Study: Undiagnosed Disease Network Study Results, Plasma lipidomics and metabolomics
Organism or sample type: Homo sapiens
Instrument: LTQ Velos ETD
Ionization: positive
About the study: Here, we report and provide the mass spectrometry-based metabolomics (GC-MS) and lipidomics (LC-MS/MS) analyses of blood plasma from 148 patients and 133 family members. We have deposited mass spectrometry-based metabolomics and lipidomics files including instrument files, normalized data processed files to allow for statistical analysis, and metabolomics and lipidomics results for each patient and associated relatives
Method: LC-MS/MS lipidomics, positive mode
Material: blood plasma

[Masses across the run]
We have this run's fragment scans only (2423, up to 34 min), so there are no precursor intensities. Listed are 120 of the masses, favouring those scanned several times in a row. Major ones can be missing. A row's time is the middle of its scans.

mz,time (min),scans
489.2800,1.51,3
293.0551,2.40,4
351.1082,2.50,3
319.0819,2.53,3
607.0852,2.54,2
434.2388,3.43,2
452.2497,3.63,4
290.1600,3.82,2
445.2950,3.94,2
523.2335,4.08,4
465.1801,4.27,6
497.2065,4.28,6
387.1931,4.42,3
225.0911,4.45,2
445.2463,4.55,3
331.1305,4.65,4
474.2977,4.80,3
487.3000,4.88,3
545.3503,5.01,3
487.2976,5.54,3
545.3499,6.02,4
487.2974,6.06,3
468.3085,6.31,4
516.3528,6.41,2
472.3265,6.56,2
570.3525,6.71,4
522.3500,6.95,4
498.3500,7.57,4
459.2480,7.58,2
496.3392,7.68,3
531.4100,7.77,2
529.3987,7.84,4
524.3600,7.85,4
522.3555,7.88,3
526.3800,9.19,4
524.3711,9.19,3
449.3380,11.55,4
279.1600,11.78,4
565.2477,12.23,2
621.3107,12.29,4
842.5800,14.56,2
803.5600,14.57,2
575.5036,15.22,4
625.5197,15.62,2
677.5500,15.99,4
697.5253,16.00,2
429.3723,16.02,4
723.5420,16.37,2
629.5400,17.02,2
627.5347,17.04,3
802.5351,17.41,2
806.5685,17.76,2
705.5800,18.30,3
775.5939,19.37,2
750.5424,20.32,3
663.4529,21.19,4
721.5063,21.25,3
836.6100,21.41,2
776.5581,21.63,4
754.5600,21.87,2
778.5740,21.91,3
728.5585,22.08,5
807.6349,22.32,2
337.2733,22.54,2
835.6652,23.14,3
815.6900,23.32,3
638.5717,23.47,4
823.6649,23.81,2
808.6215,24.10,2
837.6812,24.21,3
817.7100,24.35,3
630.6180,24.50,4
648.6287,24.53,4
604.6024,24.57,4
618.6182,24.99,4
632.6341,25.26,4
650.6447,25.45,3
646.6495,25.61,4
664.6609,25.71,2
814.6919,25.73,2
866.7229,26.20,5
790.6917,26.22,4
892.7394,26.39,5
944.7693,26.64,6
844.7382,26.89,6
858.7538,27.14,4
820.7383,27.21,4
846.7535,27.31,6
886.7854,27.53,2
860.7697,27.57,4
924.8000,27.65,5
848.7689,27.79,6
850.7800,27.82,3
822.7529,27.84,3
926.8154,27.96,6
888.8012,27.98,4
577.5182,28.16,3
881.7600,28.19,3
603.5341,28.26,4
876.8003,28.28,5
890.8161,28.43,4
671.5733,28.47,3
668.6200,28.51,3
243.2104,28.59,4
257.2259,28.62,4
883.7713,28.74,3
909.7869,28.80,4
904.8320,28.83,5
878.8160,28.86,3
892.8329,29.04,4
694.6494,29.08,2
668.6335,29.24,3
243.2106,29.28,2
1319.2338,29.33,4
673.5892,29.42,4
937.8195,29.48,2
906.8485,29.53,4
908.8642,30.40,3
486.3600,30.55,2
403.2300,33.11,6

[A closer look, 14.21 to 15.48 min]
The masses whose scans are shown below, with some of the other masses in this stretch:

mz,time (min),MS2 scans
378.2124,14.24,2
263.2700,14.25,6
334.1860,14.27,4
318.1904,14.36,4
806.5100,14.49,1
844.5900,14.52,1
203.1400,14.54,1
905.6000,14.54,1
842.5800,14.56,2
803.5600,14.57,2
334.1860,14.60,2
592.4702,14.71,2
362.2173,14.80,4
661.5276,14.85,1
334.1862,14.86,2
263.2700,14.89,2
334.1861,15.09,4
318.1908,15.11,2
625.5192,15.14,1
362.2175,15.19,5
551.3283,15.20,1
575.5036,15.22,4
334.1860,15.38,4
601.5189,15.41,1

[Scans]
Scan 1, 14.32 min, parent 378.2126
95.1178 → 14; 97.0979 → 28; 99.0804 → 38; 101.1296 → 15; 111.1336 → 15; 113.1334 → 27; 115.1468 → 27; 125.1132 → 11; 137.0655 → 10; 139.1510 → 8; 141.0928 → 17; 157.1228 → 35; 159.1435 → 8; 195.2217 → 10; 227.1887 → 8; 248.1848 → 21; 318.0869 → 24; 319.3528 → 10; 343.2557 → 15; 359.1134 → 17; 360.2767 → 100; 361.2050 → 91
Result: By mass alone: 157.1228 C9H17O2+, 99.0804 C6H11O+. No formula scored well. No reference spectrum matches.

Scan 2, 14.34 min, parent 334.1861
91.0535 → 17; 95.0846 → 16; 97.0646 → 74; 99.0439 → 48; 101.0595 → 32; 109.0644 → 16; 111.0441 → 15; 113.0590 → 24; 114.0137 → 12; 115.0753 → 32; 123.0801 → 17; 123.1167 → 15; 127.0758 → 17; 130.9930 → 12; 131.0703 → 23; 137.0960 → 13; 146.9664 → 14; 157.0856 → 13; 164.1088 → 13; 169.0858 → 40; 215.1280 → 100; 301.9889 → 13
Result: Tentative composition C15H28NO7+. The call may need more than this one scan. (p = 0.80).
Fragment ions:
  91.0535 = C7H7+
  95.0846 = C7H11+
  97.0646 = C6H9O+
  99.0439 = C5H7O2+
  101.0595 = C5H9O2+
  109.0644 = C7H9O+
  111.0441 = C6H7O2+
  113.0590 = C6H9O2+
  115.0753 = C6H11O2+
  123.0801 = C8H11O+
  123.1167 = C9H15+
  127.0758 = C7H11O2+
  131.0703 = C6H11O3+
  137.0960 = C9H13O+
  157.0856 = C8H13O3+
  169.0858 = C9H13O3+
  215.1280 = C11H19O4+

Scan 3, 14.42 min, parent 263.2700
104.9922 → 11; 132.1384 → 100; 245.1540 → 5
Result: Tentative composition C14H35N2O2+. (p = 0.74).
Fragment ions:
  132.1384 = C7H18NO+

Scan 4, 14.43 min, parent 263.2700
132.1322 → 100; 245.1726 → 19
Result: Tentative composition C14H35N2O2+. This scan alone may not settle the call. Some main peaks are unassigned, so the spectrum may be mixed.

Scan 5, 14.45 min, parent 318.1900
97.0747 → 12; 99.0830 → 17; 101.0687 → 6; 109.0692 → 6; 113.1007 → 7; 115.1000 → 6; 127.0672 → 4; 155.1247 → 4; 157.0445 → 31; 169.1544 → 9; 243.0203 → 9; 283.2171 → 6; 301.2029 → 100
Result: The ion is C15H28NO6+. This scan alone may not settle the call. Some main peaks are unassigned, so the spectrum may be mixed.

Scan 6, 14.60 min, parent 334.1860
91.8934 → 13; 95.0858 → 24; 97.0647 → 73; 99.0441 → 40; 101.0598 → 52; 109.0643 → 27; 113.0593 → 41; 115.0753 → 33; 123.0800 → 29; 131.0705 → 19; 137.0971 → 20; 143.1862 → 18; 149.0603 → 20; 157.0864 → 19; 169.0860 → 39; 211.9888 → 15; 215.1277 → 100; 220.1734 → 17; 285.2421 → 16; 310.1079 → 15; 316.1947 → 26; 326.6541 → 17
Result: Tentative composition C15H28NO7+. The call may need more than this one scan. (p = 0.79).
Fragment ions:
  95.0858 = C7H11+
  97.0647 = C6H9O+
  99.0441 = C5H7O2+
  101.0598 = C5H9O2+
  109.0643 = C7H9O+
  113.0593 = C6H9O2+
  115.0753 = C6H11O2+
  123.0800 = C8H11O+
  131.0705 = C6H11O3+
  137.0971 = C9H13O+
  149.0603 = C9H9O2+
  157.0864 = C8H13O3+
  169.0860 = C9H13O3+
  215.1277 = C11H19O4+

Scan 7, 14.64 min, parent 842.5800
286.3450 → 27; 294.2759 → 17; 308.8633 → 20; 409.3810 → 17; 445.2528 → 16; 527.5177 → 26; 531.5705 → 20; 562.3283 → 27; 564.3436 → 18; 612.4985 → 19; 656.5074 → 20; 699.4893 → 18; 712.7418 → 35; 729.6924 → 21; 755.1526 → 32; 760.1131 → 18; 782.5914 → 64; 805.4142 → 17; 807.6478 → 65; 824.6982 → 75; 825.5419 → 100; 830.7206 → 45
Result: Tentative composition C50H76N5O6+. This ion alone may not settle the call.

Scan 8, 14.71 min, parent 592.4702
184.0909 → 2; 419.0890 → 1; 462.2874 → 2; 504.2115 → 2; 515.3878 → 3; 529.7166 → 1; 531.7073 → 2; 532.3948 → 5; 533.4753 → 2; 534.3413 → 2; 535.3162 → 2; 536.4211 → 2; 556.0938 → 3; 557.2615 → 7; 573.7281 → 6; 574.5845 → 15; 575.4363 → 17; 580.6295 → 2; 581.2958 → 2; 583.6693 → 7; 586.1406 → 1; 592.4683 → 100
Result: The ion is C32H67NO6P+. This scan alone may not settle the call.

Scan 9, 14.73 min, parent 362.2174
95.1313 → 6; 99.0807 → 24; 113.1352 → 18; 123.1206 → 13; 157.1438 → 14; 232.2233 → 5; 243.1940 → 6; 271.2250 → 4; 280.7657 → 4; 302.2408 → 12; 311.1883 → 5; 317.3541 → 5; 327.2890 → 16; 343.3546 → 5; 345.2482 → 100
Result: The ion is C17H32NO7+. This scan alone may not settle the call.

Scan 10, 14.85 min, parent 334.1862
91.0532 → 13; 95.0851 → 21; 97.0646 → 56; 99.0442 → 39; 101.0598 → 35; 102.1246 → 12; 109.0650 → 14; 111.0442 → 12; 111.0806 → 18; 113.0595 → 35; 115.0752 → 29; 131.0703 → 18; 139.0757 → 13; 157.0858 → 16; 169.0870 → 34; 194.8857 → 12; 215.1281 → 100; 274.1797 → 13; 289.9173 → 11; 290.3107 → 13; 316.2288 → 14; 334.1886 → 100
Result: Tentative composition C15H28NO7+. The call may need more than this one scan. (p = 0.80).
Fragment ions:
  95.0851 = C7H11+
  97.0646 = C6H9O+
  99.0442 = C5H7O2+
  101.0598 = C5H9O2+
  109.0650 = C7H9O+
  111.0442 = C6H7O2+
  111.0806 = C7H11O+
  113.0595 = C6H9O2+
  115.0752 = C6H11O2+
  131.0703 = C6H11O3+
  139.0757 = C8H11O2+
  157.0858 = C8H13O3+
  169.0870 = C9H13O3+
  215.1281 = C11H19O4+
  334.1886 = C15H28NO7+ (precursor)

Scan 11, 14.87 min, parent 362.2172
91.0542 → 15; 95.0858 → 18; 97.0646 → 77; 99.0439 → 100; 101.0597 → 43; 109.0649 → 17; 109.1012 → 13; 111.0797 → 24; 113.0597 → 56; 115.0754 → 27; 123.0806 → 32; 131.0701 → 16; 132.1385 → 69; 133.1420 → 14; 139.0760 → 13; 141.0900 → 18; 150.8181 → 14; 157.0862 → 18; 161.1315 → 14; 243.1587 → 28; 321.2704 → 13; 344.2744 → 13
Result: Candidate ion formulas, none certain: C17H32NO7+, score 0.56. Under C17H32NO7+: peaks explained: 243.1587 C13H23O4+, 157.0862 C8H13O3+, 139.0760 C8H11O2+, 131.0701 C6H11O3+, 123.0806 C8H11O+, 115.0754 C6H11O2+, 113.0597 C6H9O2+, 111.0797 C7H11O+, 109.1012 C8H13+, 109.0649 C7H9O+, 101.0597 C5H9O2+, 99.0439 C5H7O2+, 97.0646 C6H9O+, 95.0858 C7H11+, 91.0542 C7H7+. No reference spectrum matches.

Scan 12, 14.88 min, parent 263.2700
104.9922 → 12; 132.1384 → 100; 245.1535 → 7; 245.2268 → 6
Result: Tentative composition C14H35N2O2+. (p = 0.74).
Fragment ions:
  132.1384 = C7H18NO+

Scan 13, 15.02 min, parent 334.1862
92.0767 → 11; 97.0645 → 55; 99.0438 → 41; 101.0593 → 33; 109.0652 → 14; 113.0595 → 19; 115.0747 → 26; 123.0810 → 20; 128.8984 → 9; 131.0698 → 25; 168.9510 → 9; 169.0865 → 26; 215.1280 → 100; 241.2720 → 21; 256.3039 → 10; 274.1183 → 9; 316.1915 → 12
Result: Tentative composition C15H28NO7+. The call may need more than this one scan. (p = 0.79).
Fragment ions:
  97.0645 = C6H9O+
  99.0438 = C5H7O2+
  101.0593 = C5H9O2+
  109.0652 = C7H9O+
  113.0595 = C6H9O2+
  115.0747 = C6H11O2+
  123.0810 = C8H11O+
  131.0698 = C6H11O3+
  169.0865 = C9H13O3+
  215.1280 = C11H19O4+

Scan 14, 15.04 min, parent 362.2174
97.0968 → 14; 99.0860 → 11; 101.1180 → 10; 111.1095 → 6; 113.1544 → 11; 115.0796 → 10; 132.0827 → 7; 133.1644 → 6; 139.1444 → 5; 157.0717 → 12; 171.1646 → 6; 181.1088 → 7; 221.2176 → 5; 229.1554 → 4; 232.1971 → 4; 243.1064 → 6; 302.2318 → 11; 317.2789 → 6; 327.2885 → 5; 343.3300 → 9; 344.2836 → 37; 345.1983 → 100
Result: The ion is C17H32NO7+. This scan alone may not settle the call.

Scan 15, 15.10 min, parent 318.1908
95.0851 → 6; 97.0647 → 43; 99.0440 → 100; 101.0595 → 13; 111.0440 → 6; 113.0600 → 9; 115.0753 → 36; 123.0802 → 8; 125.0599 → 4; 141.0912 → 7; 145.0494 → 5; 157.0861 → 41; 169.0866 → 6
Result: Likely formula C15H24O6 ([M+NH4]+, ion C15H28NO6+). (p = 0.87).
Fragment ions:
  95.0851 = C7H11+
  97.0647 = C6H9O+
  99.0440 = C5H7O2+
  101.0595 = C5H9O2+
  111.0440 = C6H7O2+
  113.0600 = C6H9O2+
  115.0753 = C6H11O2+
  123.0802 = C8H11O+
  125.0599 = C7H9O2+
  141.0912 = C8H13O2+
  145.0494 = C6H9O4+
  157.0861 = C8H13O3+
  169.0866 = C9H13O3+
Candidates for C15H24O6 [M+NH4]+, with the chance of each:
  CC=COC1C(C2COC(C)(C)O2)OC2OC(C)(C)OC21 11%
  none of these 89%

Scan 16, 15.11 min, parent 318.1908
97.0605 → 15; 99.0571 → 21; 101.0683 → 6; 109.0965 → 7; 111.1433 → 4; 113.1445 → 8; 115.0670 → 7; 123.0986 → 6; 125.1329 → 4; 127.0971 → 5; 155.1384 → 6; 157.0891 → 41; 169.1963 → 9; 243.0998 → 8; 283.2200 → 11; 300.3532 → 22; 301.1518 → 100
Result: The ion is C15H28NO6+. This scan alone may not settle the call.

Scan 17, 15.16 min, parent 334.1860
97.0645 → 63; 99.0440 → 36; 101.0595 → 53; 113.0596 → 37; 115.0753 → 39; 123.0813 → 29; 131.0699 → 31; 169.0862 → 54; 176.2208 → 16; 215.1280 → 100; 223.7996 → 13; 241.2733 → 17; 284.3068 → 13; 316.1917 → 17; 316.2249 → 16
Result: Tentative composition C15H28NO7+. The call may need more than this one scan. (p = 0.81).
Fragment ions:
  97.0645 = C6H9O+
  99.0440 = C5H7O2+
  101.0595 = C5H9O2+
  113.0596 = C6H9O2+
  115.0753 = C6H11O2+
  123.0813 = C8H11O+
  131.0699 = C6H11O3+
  169.0862 = C9H13O3+
  215.1280 = C11H19O4+

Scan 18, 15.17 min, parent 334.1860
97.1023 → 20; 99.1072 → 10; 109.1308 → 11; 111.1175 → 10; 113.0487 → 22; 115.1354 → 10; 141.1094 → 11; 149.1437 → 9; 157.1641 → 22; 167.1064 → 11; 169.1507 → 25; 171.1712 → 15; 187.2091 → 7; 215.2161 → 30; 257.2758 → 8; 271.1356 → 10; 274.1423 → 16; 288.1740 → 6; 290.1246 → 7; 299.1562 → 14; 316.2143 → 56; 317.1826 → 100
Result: By mass alone: 111.1175 C8H15+. No formula scored well. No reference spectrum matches.

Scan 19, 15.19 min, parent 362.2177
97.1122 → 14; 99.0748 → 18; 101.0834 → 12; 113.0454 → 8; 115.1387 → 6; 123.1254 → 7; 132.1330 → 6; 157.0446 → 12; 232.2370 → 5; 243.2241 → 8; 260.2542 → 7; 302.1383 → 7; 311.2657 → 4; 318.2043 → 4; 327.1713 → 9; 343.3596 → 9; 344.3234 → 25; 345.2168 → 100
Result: The ion is C17H32NO7+. This scan alone may not settle the call.

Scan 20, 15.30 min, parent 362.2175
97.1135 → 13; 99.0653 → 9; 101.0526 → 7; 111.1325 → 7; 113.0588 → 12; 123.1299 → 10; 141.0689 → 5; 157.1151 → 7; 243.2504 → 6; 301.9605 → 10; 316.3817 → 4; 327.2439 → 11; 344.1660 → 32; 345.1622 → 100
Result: The ion is C17H32NO7+. This scan alone may not settle the call.

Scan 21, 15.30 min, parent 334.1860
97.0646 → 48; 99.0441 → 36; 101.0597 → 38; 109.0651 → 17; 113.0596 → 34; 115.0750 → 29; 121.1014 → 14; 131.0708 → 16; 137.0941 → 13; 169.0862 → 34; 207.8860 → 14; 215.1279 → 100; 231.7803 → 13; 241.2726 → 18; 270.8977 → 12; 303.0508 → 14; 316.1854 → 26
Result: Tentative composition C15H28NO7+. This scan alone may not settle the call. (p = 0.76).
Fragment ions:
  97.0646 = C6H9O+
  99.0441 = C5H7O2+
  101.0597 = C5H9O2+
  109.0651 = C7H9O+
  113.0596 = C6H9O2+
  115.0750 = C6H11O2+
  121.1014 = C9H13+
  131.0708 = C6H11O3+
  169.0862 = C9H13O3+
  215.1279 = C11H19O4+

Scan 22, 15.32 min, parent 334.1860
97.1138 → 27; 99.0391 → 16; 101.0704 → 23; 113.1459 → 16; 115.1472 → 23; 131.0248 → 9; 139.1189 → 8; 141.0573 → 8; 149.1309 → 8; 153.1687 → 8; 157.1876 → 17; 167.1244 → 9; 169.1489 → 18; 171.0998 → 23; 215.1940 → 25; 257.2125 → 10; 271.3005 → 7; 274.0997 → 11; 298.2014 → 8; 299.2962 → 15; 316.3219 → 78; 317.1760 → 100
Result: Tentative composition C15H28NO7+. This scan alone may not settle the call.

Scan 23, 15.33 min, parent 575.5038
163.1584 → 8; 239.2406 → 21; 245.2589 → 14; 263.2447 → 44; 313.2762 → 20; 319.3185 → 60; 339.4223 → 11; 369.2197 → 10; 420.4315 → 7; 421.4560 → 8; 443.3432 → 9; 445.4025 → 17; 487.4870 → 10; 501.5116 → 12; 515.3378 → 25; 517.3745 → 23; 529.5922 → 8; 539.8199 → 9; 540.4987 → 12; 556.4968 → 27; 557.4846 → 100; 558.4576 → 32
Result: Tentative composition C37H67O4+.

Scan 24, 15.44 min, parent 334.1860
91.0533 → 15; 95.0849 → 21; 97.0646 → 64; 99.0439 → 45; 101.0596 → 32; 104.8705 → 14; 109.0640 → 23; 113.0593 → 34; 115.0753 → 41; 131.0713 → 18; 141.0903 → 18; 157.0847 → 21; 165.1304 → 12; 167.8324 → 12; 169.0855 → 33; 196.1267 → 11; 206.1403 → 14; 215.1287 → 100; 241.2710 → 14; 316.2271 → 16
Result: Tentative composition C15H28NO7+. This scan alone may not settle the call. (p = 0.79).
Fragment ions:
  91.0533 = C7H7+
  95.0849 = C7H11+
  97.0646 = C6H9O+
  99.0439 = C5H7O2+
  101.0596 = C5H9O2+
  109.0640 = C7H9O+
  113.0593 = C6H9O2+
  115.0753 = C6H11O2+
  131.0713 = C6H11O3+
  141.0903 = C8H13O2+
  169.0855 = C9H13O3+
  215.1287 = C11H19O4+

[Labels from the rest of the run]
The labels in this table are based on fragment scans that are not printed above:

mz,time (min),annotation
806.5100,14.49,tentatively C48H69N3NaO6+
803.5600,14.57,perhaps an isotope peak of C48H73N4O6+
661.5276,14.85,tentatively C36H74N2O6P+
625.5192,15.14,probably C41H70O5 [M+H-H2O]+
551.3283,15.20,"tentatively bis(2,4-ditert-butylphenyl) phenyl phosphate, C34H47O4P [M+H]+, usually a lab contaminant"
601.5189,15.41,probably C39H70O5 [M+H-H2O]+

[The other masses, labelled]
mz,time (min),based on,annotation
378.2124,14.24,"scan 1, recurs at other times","unknown (perhaps background, or a peak's tail)"
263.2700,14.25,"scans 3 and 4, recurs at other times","tentatively C14H35N2O2+ (perhaps background, or a peak's tail)"
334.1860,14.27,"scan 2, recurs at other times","tentatively C15H28NO7+ (perhaps background, or a peak's tail)"
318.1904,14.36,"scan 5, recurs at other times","probably C15H28NO6+ (the spectrum may be mixed) (perhaps background, or a peak's tail)"
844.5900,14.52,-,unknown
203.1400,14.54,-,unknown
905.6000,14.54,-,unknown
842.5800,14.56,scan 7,tentatively C50H76N5O6+
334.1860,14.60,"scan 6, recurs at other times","tentatively C15H28NO7+ (perhaps background, or a peak's tail)"
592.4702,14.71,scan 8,probably C32H67NO6P+
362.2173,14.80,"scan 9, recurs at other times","probably C17H32NO7+ (perhaps background, or a peak's tail)"
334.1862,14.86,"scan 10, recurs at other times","tentatively C15H28NO7+ (perhaps background, or a peak's tail)"
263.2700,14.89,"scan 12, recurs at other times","tentatively C14H35N2O2+ (perhaps background, or a peak's tail)"
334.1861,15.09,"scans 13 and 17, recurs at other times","tentatively C15H28NO7+ (perhaps background, or a peak's tail)"
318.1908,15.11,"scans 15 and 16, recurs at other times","probably C15H24O6 [M+NH4]+ (perhaps background, or a peak's tail)"
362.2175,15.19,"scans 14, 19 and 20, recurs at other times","probably C17H32NO7+ (perhaps background, or a peak's tail)"
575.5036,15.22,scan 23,tentatively C37H67O4+
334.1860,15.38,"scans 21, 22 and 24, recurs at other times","tentatively C15H28NO7+ (perhaps background, or a peak's tail)"